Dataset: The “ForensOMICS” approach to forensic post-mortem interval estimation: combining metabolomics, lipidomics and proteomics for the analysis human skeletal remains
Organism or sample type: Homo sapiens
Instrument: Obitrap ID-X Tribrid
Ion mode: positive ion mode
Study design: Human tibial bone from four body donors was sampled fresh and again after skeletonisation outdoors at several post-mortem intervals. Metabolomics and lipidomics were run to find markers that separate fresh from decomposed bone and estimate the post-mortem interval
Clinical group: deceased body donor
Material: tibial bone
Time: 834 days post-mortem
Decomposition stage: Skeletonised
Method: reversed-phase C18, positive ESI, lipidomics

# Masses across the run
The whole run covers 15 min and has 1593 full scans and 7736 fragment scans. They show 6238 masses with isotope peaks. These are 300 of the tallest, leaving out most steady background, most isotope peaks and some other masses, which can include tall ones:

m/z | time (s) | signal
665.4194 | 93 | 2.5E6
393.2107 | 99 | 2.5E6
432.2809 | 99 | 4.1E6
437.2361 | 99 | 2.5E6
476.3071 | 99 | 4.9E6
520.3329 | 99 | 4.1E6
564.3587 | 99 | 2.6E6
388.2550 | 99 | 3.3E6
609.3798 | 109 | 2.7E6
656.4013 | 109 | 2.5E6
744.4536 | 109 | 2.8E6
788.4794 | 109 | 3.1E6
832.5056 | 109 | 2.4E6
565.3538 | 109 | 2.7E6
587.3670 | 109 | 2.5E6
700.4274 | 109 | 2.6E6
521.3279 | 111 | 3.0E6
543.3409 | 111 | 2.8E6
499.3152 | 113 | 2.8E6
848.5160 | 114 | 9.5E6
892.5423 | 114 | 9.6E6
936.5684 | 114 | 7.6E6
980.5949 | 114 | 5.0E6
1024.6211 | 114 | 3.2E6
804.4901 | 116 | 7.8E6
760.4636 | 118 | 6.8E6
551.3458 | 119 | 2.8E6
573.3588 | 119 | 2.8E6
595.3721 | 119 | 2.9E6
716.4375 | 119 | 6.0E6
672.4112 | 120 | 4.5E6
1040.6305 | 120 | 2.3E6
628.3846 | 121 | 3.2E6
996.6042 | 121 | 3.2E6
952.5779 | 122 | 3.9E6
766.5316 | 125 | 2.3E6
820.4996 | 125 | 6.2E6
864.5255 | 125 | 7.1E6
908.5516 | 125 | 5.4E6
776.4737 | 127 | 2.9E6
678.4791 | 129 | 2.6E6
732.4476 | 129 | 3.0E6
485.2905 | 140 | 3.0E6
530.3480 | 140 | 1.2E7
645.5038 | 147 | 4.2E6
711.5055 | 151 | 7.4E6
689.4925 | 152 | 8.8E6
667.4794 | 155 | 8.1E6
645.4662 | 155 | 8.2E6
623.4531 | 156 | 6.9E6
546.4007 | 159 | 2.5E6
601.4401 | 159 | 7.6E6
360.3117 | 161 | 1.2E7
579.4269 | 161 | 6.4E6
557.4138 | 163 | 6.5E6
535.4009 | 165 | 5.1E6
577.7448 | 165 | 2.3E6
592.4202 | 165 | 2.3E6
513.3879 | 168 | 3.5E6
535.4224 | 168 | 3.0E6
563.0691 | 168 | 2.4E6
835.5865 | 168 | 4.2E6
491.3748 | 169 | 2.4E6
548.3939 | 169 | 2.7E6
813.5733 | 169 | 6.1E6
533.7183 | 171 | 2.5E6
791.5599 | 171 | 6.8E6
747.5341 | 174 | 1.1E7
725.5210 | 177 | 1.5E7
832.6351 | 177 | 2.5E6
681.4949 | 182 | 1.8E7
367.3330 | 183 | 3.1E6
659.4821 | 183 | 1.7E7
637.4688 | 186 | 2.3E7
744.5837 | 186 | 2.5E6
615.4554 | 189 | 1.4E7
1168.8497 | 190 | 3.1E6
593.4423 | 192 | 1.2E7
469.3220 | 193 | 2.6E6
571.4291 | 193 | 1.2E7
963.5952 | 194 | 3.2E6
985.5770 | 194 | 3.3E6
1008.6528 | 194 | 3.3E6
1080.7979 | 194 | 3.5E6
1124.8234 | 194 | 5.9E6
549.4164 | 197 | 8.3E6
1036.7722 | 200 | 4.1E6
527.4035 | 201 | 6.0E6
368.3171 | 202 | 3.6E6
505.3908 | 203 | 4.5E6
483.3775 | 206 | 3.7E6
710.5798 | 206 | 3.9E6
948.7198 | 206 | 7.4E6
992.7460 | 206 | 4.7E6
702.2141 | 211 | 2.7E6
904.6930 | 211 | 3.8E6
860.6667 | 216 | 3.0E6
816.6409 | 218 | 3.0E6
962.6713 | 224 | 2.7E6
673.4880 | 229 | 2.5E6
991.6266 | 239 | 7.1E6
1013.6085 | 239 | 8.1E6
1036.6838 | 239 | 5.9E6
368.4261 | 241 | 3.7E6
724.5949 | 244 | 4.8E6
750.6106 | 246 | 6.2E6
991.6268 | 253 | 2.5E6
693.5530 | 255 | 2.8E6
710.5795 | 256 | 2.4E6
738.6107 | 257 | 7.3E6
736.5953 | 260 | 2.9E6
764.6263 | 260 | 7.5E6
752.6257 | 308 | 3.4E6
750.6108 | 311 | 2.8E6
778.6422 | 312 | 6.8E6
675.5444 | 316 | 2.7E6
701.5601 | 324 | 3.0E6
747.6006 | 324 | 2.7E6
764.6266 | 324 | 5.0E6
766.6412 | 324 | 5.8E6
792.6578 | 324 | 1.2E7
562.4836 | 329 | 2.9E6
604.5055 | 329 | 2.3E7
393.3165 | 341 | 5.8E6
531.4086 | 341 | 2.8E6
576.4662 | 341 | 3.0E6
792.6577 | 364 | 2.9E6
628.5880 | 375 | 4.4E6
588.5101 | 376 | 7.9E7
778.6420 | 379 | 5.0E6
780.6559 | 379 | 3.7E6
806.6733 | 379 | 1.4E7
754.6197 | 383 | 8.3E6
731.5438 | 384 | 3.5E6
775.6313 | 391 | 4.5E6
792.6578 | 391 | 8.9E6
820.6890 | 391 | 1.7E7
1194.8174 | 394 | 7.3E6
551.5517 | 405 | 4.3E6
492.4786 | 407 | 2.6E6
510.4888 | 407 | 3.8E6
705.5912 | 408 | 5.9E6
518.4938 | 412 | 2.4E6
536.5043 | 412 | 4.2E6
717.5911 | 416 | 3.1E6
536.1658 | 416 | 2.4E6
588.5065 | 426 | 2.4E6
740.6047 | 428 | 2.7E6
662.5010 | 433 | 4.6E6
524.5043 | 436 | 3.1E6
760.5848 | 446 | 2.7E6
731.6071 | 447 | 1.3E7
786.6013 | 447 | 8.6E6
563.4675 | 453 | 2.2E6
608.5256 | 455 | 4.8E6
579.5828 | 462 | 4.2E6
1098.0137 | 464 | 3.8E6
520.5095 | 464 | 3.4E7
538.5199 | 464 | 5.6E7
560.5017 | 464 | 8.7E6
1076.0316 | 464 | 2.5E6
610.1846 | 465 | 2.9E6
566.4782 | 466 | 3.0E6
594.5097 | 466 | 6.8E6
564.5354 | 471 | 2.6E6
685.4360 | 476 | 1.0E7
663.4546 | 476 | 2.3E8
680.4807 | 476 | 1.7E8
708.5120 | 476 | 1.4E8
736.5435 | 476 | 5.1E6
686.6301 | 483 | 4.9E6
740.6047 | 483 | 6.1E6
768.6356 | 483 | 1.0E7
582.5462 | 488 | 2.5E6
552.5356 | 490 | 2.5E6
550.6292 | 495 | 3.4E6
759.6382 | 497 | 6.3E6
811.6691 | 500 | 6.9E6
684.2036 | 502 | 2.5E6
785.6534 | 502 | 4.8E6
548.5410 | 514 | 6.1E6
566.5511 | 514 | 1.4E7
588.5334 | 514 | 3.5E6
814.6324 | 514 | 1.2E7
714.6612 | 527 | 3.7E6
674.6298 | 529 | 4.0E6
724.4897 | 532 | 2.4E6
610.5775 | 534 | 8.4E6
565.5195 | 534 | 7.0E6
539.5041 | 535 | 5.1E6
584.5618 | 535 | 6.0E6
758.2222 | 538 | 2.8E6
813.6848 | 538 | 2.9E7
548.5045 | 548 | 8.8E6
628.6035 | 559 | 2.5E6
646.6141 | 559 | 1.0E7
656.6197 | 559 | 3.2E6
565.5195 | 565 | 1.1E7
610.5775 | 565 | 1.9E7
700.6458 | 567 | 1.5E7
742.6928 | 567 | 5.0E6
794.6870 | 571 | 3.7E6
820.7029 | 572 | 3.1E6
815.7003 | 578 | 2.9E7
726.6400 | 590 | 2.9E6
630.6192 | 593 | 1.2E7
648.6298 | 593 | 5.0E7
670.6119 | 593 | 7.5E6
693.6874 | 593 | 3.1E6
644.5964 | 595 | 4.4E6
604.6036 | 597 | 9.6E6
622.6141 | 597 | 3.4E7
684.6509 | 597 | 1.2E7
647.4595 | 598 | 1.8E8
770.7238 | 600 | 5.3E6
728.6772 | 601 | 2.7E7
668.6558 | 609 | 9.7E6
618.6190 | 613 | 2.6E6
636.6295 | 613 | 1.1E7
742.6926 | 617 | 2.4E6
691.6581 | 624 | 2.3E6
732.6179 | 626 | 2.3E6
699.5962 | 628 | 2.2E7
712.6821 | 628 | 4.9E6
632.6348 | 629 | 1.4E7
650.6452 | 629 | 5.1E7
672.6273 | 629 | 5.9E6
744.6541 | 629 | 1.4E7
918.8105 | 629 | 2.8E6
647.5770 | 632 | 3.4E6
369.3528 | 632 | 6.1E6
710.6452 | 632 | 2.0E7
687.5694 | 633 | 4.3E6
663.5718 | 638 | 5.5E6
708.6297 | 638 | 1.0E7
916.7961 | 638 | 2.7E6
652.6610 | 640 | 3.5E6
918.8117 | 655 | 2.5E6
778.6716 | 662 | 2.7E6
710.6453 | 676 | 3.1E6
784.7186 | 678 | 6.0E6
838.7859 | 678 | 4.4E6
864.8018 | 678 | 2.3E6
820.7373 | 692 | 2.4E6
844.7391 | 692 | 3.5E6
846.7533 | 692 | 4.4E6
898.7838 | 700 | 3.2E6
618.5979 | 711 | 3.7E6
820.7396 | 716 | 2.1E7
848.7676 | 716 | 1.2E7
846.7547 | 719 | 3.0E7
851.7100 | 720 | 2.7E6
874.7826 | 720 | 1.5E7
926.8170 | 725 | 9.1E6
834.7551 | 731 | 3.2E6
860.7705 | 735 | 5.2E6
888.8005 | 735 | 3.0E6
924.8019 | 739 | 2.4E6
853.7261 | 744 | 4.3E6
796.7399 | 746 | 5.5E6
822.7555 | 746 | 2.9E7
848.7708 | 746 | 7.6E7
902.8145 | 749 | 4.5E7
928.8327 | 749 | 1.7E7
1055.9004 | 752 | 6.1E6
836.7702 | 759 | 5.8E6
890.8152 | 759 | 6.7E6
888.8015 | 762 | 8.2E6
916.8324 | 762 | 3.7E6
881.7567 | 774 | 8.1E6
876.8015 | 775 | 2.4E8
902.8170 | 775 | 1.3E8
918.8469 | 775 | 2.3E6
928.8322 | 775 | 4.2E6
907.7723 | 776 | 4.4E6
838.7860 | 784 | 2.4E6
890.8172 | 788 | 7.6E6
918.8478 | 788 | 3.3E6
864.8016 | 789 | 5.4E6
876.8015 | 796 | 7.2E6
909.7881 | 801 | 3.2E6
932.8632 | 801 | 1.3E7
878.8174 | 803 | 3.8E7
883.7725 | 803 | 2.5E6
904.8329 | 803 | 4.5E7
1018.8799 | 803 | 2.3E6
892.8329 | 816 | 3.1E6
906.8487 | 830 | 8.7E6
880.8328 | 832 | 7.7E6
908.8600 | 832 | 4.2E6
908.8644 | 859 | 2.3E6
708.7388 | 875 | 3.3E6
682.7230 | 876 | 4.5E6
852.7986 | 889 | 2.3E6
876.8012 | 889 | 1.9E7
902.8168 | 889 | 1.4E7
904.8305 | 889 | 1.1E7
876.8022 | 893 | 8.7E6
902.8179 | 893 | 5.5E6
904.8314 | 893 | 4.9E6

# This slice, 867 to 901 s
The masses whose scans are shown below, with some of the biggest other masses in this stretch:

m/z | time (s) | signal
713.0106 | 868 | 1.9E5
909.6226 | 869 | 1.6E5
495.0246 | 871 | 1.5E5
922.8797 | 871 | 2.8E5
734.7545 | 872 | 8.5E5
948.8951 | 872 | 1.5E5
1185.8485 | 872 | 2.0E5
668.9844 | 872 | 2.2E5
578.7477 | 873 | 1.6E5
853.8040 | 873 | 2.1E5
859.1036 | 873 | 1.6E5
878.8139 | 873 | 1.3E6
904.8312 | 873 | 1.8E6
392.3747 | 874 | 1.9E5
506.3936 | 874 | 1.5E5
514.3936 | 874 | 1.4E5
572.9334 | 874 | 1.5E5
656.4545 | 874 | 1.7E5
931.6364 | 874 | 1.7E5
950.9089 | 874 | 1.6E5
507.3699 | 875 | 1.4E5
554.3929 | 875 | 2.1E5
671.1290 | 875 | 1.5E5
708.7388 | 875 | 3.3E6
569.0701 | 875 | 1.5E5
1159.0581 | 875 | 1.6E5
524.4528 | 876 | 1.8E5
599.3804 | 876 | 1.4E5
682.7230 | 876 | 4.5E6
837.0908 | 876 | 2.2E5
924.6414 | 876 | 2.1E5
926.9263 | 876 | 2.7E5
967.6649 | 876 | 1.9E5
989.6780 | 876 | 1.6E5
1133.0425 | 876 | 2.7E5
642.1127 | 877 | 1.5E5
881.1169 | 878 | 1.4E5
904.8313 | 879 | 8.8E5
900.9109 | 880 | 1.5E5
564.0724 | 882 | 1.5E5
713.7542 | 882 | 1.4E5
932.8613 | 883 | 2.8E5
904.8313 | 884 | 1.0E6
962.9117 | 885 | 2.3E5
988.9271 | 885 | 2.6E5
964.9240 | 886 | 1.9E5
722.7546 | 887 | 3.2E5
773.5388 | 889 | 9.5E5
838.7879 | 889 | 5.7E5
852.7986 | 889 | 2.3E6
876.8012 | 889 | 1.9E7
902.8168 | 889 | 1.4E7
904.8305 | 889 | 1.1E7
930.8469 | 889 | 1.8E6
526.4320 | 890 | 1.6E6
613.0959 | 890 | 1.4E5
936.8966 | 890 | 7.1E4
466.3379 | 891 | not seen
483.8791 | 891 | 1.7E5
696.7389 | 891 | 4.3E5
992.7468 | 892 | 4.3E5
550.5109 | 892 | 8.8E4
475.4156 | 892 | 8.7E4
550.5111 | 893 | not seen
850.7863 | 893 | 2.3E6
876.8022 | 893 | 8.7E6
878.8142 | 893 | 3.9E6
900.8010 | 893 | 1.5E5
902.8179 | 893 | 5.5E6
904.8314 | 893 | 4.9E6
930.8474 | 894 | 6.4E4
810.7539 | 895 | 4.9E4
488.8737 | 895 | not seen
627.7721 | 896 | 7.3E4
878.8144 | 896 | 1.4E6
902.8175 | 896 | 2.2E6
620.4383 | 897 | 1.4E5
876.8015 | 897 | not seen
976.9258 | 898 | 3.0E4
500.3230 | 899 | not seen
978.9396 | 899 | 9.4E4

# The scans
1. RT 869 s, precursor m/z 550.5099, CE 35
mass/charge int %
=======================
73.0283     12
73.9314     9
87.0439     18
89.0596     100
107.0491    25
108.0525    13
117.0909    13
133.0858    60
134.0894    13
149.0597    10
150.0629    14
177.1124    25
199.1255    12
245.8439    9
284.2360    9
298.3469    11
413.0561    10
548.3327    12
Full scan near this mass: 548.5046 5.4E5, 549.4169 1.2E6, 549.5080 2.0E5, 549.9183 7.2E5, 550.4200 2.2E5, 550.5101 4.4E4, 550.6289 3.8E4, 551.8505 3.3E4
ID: Small ions: 117.0909 C6H13O2+, 107.0491 C7H7O+, 89.0596 C4H9O2+, 87.0439 C4H7O2+, 73.0283 C3H5O2+. Commonly read as 89.0596 (polyethylene glycol unit), though other structures fit. The spectrum may be mixed.

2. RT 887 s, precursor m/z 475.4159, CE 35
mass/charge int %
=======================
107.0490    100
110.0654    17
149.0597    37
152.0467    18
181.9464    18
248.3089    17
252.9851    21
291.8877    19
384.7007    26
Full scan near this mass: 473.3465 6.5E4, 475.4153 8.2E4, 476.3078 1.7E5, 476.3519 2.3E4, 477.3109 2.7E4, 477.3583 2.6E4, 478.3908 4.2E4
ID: Tentatively octadecyl 3-(3-tert-butyl-4-hydroxyphenyl)propanoate, CCCCCCCCCCCCCCCCCCOC(=O)CCc1ccc(O)c(C(C)(C)C)c1 or a related isomer (C31H54O3, [M+H]+). Confidence 0.66. Likely class: Fatty Acyls. This scan alone may not settle the call.
Peak assignments:
107.0490 C7H7O+
149.0597 C9H9O2+
152.0467 C8H8O3+•

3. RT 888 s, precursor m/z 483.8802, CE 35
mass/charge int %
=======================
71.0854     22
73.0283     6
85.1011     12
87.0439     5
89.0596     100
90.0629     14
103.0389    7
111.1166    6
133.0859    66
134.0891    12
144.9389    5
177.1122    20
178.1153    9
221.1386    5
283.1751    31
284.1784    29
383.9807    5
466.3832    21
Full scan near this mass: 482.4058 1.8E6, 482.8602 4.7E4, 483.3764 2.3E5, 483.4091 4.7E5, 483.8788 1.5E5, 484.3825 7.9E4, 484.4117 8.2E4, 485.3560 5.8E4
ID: Small ions: 111.1166 C8H15+, 103.0389 C4H7O3+, 89.0596 C4H9O2+, 87.0439 C4H7O2+, 85.1011 C6H13+, 73.0283 C3H5O2+, 71.0854 C5H11+. Commonly read as 89.0596 (polyethylene glycol unit), though other structures fit. The spectrum may be mixed.

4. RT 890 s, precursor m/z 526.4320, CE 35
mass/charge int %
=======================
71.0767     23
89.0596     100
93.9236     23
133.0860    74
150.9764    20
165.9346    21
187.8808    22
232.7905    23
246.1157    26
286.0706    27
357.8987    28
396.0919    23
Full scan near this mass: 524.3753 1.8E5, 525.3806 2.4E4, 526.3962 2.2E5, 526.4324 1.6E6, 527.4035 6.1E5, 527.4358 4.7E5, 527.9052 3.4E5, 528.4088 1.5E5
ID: Composition C27H60NO8+; not identified further. This scan alone may not settle the call. Much of the strong signal is not assigned to this ion.

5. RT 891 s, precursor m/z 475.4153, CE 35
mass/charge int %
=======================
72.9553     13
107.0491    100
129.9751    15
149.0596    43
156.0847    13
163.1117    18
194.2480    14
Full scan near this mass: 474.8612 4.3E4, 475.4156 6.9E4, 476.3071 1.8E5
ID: Composition C31H55O3+; not identified further. Confidence 1.00. Likely class: Fatty Acyls.
Peak assignments:
107.0491 C7H7O+
149.0596 C9H9O2+
163.1117 C11H15O+

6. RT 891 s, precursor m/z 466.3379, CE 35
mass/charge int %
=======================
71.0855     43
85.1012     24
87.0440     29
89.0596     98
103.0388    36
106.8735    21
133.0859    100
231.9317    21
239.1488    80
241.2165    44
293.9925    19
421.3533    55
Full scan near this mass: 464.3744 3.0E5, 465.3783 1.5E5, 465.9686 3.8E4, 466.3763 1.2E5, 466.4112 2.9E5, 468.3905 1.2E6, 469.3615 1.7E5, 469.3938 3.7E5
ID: Tentative composition C23H48NO8+. Another ion of the same compound would help confirm this. Confidence 0.56.
Peak assignments:
71.0855 C5H11+
85.1012 C6H13+
87.0440 C4H7O2+
89.0596 C4H9O2+
103.0388 C4H7O3+
239.1488 C10H23O6+
241.2165 C15H29O2+

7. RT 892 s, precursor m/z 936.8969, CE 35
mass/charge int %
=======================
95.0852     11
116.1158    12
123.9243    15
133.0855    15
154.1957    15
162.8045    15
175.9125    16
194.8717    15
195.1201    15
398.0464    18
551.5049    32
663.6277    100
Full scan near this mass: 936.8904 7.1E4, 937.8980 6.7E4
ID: triacylglycerol; TG 56:0; C59H114O6; [M+NH4]+.
Peak assignments:
95.0852 C7H11+
551.5049 C35H67O4+
663.6277 C43H83O4+

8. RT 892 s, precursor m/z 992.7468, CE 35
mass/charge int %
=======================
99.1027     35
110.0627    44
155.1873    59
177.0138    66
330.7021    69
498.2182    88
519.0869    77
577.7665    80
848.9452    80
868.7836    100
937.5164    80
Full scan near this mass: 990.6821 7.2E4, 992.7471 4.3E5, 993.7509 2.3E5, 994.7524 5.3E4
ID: Composition C50H106NO17+; not identified further. This scan alone may not settle the call. Much of the strong signal is not assigned to this ion.

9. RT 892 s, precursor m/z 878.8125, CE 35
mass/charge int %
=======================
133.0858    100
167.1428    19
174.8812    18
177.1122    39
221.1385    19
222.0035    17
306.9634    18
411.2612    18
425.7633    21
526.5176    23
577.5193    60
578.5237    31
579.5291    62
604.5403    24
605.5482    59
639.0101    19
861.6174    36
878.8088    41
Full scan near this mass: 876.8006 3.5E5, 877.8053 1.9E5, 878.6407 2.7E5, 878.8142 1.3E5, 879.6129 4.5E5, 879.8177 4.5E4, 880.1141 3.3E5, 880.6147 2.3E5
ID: Tentative composition C55H106NO6+. What was isolated is the M+2 isotope of that ion. Confidence 0.83. The spectrum may be mixed.

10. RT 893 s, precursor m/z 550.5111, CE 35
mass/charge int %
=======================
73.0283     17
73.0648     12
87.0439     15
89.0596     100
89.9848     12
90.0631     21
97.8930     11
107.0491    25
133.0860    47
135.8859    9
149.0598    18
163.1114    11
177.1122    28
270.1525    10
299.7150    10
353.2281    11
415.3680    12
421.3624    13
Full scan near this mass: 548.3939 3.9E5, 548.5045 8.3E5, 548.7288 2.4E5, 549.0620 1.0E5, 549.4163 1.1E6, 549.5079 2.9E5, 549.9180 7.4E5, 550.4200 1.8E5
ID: Small ions: 163.1114 C11H15O+, 107.0491 C7H7O+, 89.0596 C4H9O2+, 87.0439 C4H7O2+, 73.0648 C4H9O+, 73.0283 C3H5O2+. Commonly read as 89.0596 (polyethylene glycol unit), though other structures fit.

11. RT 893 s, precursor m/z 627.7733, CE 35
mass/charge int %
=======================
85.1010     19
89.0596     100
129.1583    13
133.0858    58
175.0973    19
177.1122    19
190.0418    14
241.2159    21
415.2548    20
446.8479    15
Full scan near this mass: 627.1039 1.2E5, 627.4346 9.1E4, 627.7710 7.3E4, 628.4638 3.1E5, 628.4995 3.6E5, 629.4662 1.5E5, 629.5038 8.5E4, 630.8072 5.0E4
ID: Small ions: 89.0596 C4H9O2+, 85.1010 C6H13+. Commonly read as 89.0596 (polyethylene glycol unit), though other structures fit. The spectrum may be mixed.

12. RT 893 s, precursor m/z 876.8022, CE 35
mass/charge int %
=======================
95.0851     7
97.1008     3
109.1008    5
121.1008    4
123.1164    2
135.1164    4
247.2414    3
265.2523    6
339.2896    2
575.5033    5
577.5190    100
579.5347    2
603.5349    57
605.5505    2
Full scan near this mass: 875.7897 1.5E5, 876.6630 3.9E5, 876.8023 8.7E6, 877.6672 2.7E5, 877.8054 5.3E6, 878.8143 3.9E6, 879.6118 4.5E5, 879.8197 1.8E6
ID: Level 3: TG 52:2 | C55H102O6 | [M+NH4]+.
Peak assignments:
95.0851 C7H11+
109.1008 C8H13+
135.1164 C10H15+
265.2523 C18H33O+
575.5033 C37H67O4+
577.5190 C37H69O4+
603.5349 C39H71O4+

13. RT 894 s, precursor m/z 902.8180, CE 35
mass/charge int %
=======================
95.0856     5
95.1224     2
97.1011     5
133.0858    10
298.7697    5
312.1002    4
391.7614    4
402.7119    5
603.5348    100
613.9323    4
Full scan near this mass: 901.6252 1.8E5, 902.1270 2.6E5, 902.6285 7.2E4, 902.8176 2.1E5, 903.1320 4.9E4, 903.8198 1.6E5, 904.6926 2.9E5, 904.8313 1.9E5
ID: Level 3: TG 54:3 | C57H104O6 | [M+NH4]+.
Peak assignments:
95.0856 C7H11+
97.1011 C7H13+
603.5348 C39H71O4+

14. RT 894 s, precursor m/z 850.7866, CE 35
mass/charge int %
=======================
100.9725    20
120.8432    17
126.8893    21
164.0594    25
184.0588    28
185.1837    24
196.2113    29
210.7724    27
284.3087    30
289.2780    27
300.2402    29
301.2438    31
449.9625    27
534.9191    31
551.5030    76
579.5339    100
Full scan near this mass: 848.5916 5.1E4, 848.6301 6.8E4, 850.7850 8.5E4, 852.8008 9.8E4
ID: C53H104NO6+; most likely C53H100O6 as [M+NH4]+. No structure assigned. Much of the strong signal is not assigned to this ion.

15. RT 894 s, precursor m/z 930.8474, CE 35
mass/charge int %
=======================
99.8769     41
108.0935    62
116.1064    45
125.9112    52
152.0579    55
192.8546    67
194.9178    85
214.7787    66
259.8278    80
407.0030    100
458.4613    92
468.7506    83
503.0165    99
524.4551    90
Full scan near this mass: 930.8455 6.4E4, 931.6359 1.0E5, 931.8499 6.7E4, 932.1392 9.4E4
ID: Tentative composition C59H112NO6+. This scan alone may not settle the call. Much of the strong signal is not assigned to this ion.

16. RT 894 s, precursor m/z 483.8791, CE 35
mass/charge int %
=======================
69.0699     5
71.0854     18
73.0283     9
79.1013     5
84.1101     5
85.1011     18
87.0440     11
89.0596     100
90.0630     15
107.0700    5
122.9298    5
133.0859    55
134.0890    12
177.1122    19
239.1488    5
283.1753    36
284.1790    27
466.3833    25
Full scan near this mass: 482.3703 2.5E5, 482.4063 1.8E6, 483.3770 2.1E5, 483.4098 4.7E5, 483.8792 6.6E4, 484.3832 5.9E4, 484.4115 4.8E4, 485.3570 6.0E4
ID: Small ions: 89.0596 C4H9O2+, 87.0440 C4H7O2+, 85.1011 C6H13+, 73.0283 C3H5O2+, 71.0854 C5H11+, 69.0699 C5H9+. Commonly read as 89.0596 (polyethylene glycol unit), though other structures fit. The spectrum may be mixed.

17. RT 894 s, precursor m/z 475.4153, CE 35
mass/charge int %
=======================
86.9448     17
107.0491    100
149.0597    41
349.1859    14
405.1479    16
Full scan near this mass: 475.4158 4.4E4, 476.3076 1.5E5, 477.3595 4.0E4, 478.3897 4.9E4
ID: Tentative composition C31H55O3+. Confidence 0.71.
Peak assignments:
107.0491 C7H7O+
149.0597 C9H9O2+

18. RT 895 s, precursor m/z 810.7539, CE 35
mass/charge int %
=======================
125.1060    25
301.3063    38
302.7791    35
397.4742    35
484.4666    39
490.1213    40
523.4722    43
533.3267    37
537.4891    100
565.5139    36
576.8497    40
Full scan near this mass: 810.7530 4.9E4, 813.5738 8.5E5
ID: Tentative composition C50H100NO6+.

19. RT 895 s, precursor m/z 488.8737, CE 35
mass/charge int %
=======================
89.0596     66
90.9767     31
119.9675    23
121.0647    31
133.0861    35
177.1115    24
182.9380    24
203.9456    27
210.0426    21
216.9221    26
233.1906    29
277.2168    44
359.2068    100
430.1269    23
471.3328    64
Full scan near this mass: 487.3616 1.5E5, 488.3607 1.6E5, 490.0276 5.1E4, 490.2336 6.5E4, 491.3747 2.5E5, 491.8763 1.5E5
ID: Small ions: 121.0647 C8H9O+, 89.0596 C4H9O2+. Commonly read as 89.0596 (polyethylene glycol unit), though other structures fit.

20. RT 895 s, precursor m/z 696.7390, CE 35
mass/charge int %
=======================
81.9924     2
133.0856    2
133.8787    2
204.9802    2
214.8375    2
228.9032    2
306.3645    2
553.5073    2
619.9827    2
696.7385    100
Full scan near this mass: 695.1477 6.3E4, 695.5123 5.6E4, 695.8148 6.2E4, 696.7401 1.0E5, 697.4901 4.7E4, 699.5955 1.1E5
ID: Reads as inorganic or metal-containing ion. Confidence 0.65.

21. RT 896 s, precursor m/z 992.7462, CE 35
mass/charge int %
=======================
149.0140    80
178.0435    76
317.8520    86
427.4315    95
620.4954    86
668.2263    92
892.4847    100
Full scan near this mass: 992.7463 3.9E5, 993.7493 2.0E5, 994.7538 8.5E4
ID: Composition C50H106NO17+; not identified further. This scan alone may not settle the call. Much of the strong signal is not assigned to this ion.

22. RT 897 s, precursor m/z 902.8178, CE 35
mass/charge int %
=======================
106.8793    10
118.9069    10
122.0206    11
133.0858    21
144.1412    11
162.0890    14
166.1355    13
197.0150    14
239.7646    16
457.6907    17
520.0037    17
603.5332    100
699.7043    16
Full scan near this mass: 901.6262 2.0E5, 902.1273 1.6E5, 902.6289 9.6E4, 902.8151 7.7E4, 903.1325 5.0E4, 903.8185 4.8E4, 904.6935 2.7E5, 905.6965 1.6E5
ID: Tentative composition C57H108NO6+.
Peak assignments:
603.5332 C39H71O4+

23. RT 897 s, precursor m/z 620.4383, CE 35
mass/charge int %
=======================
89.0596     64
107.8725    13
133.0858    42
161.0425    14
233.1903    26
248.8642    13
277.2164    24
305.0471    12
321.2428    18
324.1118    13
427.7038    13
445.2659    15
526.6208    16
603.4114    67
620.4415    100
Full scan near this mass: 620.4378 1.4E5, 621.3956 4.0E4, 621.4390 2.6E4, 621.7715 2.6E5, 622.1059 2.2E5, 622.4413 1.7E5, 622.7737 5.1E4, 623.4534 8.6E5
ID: Losses from the precursor: NH3 to 603.4114. Small ions: 89.0596 C4H9O2+. Commonly read as 89.0596 (polyethylene glycol unit), though other structures fit.

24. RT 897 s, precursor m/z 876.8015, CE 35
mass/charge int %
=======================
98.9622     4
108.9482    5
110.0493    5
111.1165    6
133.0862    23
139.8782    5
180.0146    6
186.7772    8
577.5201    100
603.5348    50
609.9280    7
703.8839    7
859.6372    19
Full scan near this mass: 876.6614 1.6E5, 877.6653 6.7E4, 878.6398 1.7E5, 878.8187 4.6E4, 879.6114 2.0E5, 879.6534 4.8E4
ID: Level 3: TG 52:2 | C55H102O6 | [M+NH4]+.
Peak assignments:
111.1165 C8H15+
577.5201 C37H69O4+
603.5348 C39H71O4+

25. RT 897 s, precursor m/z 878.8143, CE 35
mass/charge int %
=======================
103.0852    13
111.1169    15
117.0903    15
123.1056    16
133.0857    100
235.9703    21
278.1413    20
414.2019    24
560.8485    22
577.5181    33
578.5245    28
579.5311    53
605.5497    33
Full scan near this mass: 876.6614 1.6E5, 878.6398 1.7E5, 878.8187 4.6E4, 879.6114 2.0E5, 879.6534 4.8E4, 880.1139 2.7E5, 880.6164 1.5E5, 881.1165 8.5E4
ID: Small ions: 111.1169 C8H15+. The spectrum may be mixed.

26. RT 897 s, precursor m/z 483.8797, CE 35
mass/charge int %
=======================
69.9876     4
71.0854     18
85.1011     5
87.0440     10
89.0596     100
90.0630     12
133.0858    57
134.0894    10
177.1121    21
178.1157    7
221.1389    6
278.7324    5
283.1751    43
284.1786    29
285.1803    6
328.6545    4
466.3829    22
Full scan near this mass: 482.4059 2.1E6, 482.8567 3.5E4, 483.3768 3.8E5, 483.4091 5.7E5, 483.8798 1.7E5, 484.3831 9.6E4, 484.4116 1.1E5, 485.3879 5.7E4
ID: Small ions: 89.0596 C4H9O2+, 87.0440 C4H7O2+, 85.1011 C6H13+, 71.0854 C5H11+. Commonly read as 89.0596 (polyethylene glycol unit), though other structures fit. The spectrum may be mixed.

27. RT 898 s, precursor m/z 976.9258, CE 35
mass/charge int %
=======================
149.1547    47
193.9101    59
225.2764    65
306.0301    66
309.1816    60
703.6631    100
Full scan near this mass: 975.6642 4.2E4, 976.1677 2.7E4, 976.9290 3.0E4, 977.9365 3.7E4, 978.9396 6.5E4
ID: Tentative composition C62H122NO6+. Much of the strong signal is not assigned to this ion.

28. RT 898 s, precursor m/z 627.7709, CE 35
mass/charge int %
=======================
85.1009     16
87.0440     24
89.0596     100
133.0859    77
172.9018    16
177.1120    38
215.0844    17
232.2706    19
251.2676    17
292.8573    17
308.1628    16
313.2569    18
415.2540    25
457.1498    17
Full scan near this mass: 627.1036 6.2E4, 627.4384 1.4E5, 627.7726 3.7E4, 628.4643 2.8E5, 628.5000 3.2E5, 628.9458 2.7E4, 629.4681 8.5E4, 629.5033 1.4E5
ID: Small ions: 89.0596 C4H9O2+, 87.0440 C4H7O2+, 85.1009 C6H13+. Commonly read as 89.0596 (polyethylene glycol unit), though other structures fit. The spectrum may be mixed.

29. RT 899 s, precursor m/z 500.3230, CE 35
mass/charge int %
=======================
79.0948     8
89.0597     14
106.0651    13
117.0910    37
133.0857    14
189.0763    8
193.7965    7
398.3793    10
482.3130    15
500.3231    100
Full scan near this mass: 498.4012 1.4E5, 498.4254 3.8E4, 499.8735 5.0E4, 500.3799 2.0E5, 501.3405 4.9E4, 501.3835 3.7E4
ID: Losses from the precursor: H2O to 482.3130. Small ions: 117.0910 C6H13O2+, 106.0651 C7H8N+, 89.0597 C4H9O2+. Commonly read as 89.0597 (polyethylene glycol unit), though other structures fit.

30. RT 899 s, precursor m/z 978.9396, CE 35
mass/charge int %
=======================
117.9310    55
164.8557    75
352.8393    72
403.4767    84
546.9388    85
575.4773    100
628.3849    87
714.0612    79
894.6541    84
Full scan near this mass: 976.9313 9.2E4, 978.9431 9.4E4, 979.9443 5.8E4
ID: Tentative composition C62H124NO6+. This scan alone may not settle the call. Much of the strong signal is not assigned to this ion.

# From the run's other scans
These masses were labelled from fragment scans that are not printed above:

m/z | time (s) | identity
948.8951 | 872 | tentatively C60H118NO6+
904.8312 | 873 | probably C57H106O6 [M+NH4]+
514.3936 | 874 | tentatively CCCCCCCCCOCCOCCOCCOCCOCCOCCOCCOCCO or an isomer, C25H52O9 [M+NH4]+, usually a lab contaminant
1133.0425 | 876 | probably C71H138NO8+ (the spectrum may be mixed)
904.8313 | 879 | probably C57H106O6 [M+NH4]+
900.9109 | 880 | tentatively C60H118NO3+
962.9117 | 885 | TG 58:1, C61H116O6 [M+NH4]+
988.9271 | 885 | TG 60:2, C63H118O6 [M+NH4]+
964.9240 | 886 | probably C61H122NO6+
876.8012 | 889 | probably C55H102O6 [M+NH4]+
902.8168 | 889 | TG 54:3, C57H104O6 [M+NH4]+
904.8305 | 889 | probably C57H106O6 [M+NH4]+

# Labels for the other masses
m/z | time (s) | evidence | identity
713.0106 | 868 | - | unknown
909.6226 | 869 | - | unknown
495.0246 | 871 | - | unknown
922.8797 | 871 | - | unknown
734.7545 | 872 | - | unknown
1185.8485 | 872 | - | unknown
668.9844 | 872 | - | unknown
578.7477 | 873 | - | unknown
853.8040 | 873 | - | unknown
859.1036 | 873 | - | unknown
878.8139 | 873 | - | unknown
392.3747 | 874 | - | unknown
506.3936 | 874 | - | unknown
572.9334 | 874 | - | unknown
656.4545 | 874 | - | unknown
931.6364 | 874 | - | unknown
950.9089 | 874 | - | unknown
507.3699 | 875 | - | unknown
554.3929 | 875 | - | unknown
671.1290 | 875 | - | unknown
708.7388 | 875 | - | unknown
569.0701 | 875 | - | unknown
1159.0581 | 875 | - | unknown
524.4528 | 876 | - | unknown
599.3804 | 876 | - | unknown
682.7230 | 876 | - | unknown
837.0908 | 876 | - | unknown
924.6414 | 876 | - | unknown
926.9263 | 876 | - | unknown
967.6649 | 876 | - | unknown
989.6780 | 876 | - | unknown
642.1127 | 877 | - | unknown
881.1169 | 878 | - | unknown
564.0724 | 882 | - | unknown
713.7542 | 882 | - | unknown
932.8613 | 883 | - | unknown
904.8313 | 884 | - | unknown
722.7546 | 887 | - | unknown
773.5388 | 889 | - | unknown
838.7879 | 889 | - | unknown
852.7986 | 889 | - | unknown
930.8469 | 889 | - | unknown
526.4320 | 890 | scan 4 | probably C27H60NO8+ (the spectrum may be mixed)
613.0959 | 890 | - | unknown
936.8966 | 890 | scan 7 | TG 56:0, C59H114O6 [M+NH4]+
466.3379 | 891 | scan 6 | tentatively C23H48NO8+ (not in the survey scan, so doubtful)
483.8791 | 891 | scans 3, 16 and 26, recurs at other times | unknown (perhaps background, or a peak's tail)
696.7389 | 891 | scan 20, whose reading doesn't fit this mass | unknown
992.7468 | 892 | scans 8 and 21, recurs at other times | probably C50H106NO17+ (the spectrum may be mixed) (perhaps background, or a peak's tail)
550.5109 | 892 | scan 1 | unknown
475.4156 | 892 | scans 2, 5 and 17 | tentatively octadecyl 3-(3-tert-butyl-4-hydroxyphenyl)propanoate or an isomer, C31H54O3 [M+H]+, usually a lab contaminant
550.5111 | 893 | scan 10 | unknown
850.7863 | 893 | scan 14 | probably C53H100O6 [M+NH4]+ (the spectrum may be mixed)
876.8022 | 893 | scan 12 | TG 52:2, C55H102O6 [M+NH4]+
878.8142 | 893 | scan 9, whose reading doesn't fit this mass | unknown
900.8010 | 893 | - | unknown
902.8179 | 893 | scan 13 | TG 54:3, C57H104O6 [M+NH4]+
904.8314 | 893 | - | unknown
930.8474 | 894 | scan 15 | tentatively C59H112NO6+ (the spectrum may be mixed)
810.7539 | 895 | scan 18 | tentatively C50H100NO6+
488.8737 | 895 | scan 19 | unknown
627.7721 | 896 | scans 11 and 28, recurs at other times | unknown (perhaps background, or a peak's tail)
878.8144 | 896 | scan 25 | unknown
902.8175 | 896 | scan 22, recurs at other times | tentatively C57H108NO6+ (perhaps background, or a peak's tail)
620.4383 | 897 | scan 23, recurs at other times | unknown (perhaps background, or a peak's tail)
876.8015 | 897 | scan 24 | TG 52:2, C55H102O6 [M+NH4]+ (not in the survey scan, so doubtful)
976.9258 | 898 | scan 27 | tentatively C62H122NO6+ (the spectrum may be mixed)
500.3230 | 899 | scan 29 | unknown
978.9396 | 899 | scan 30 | tentatively C62H124NO6+ (the spectrum may be mixed)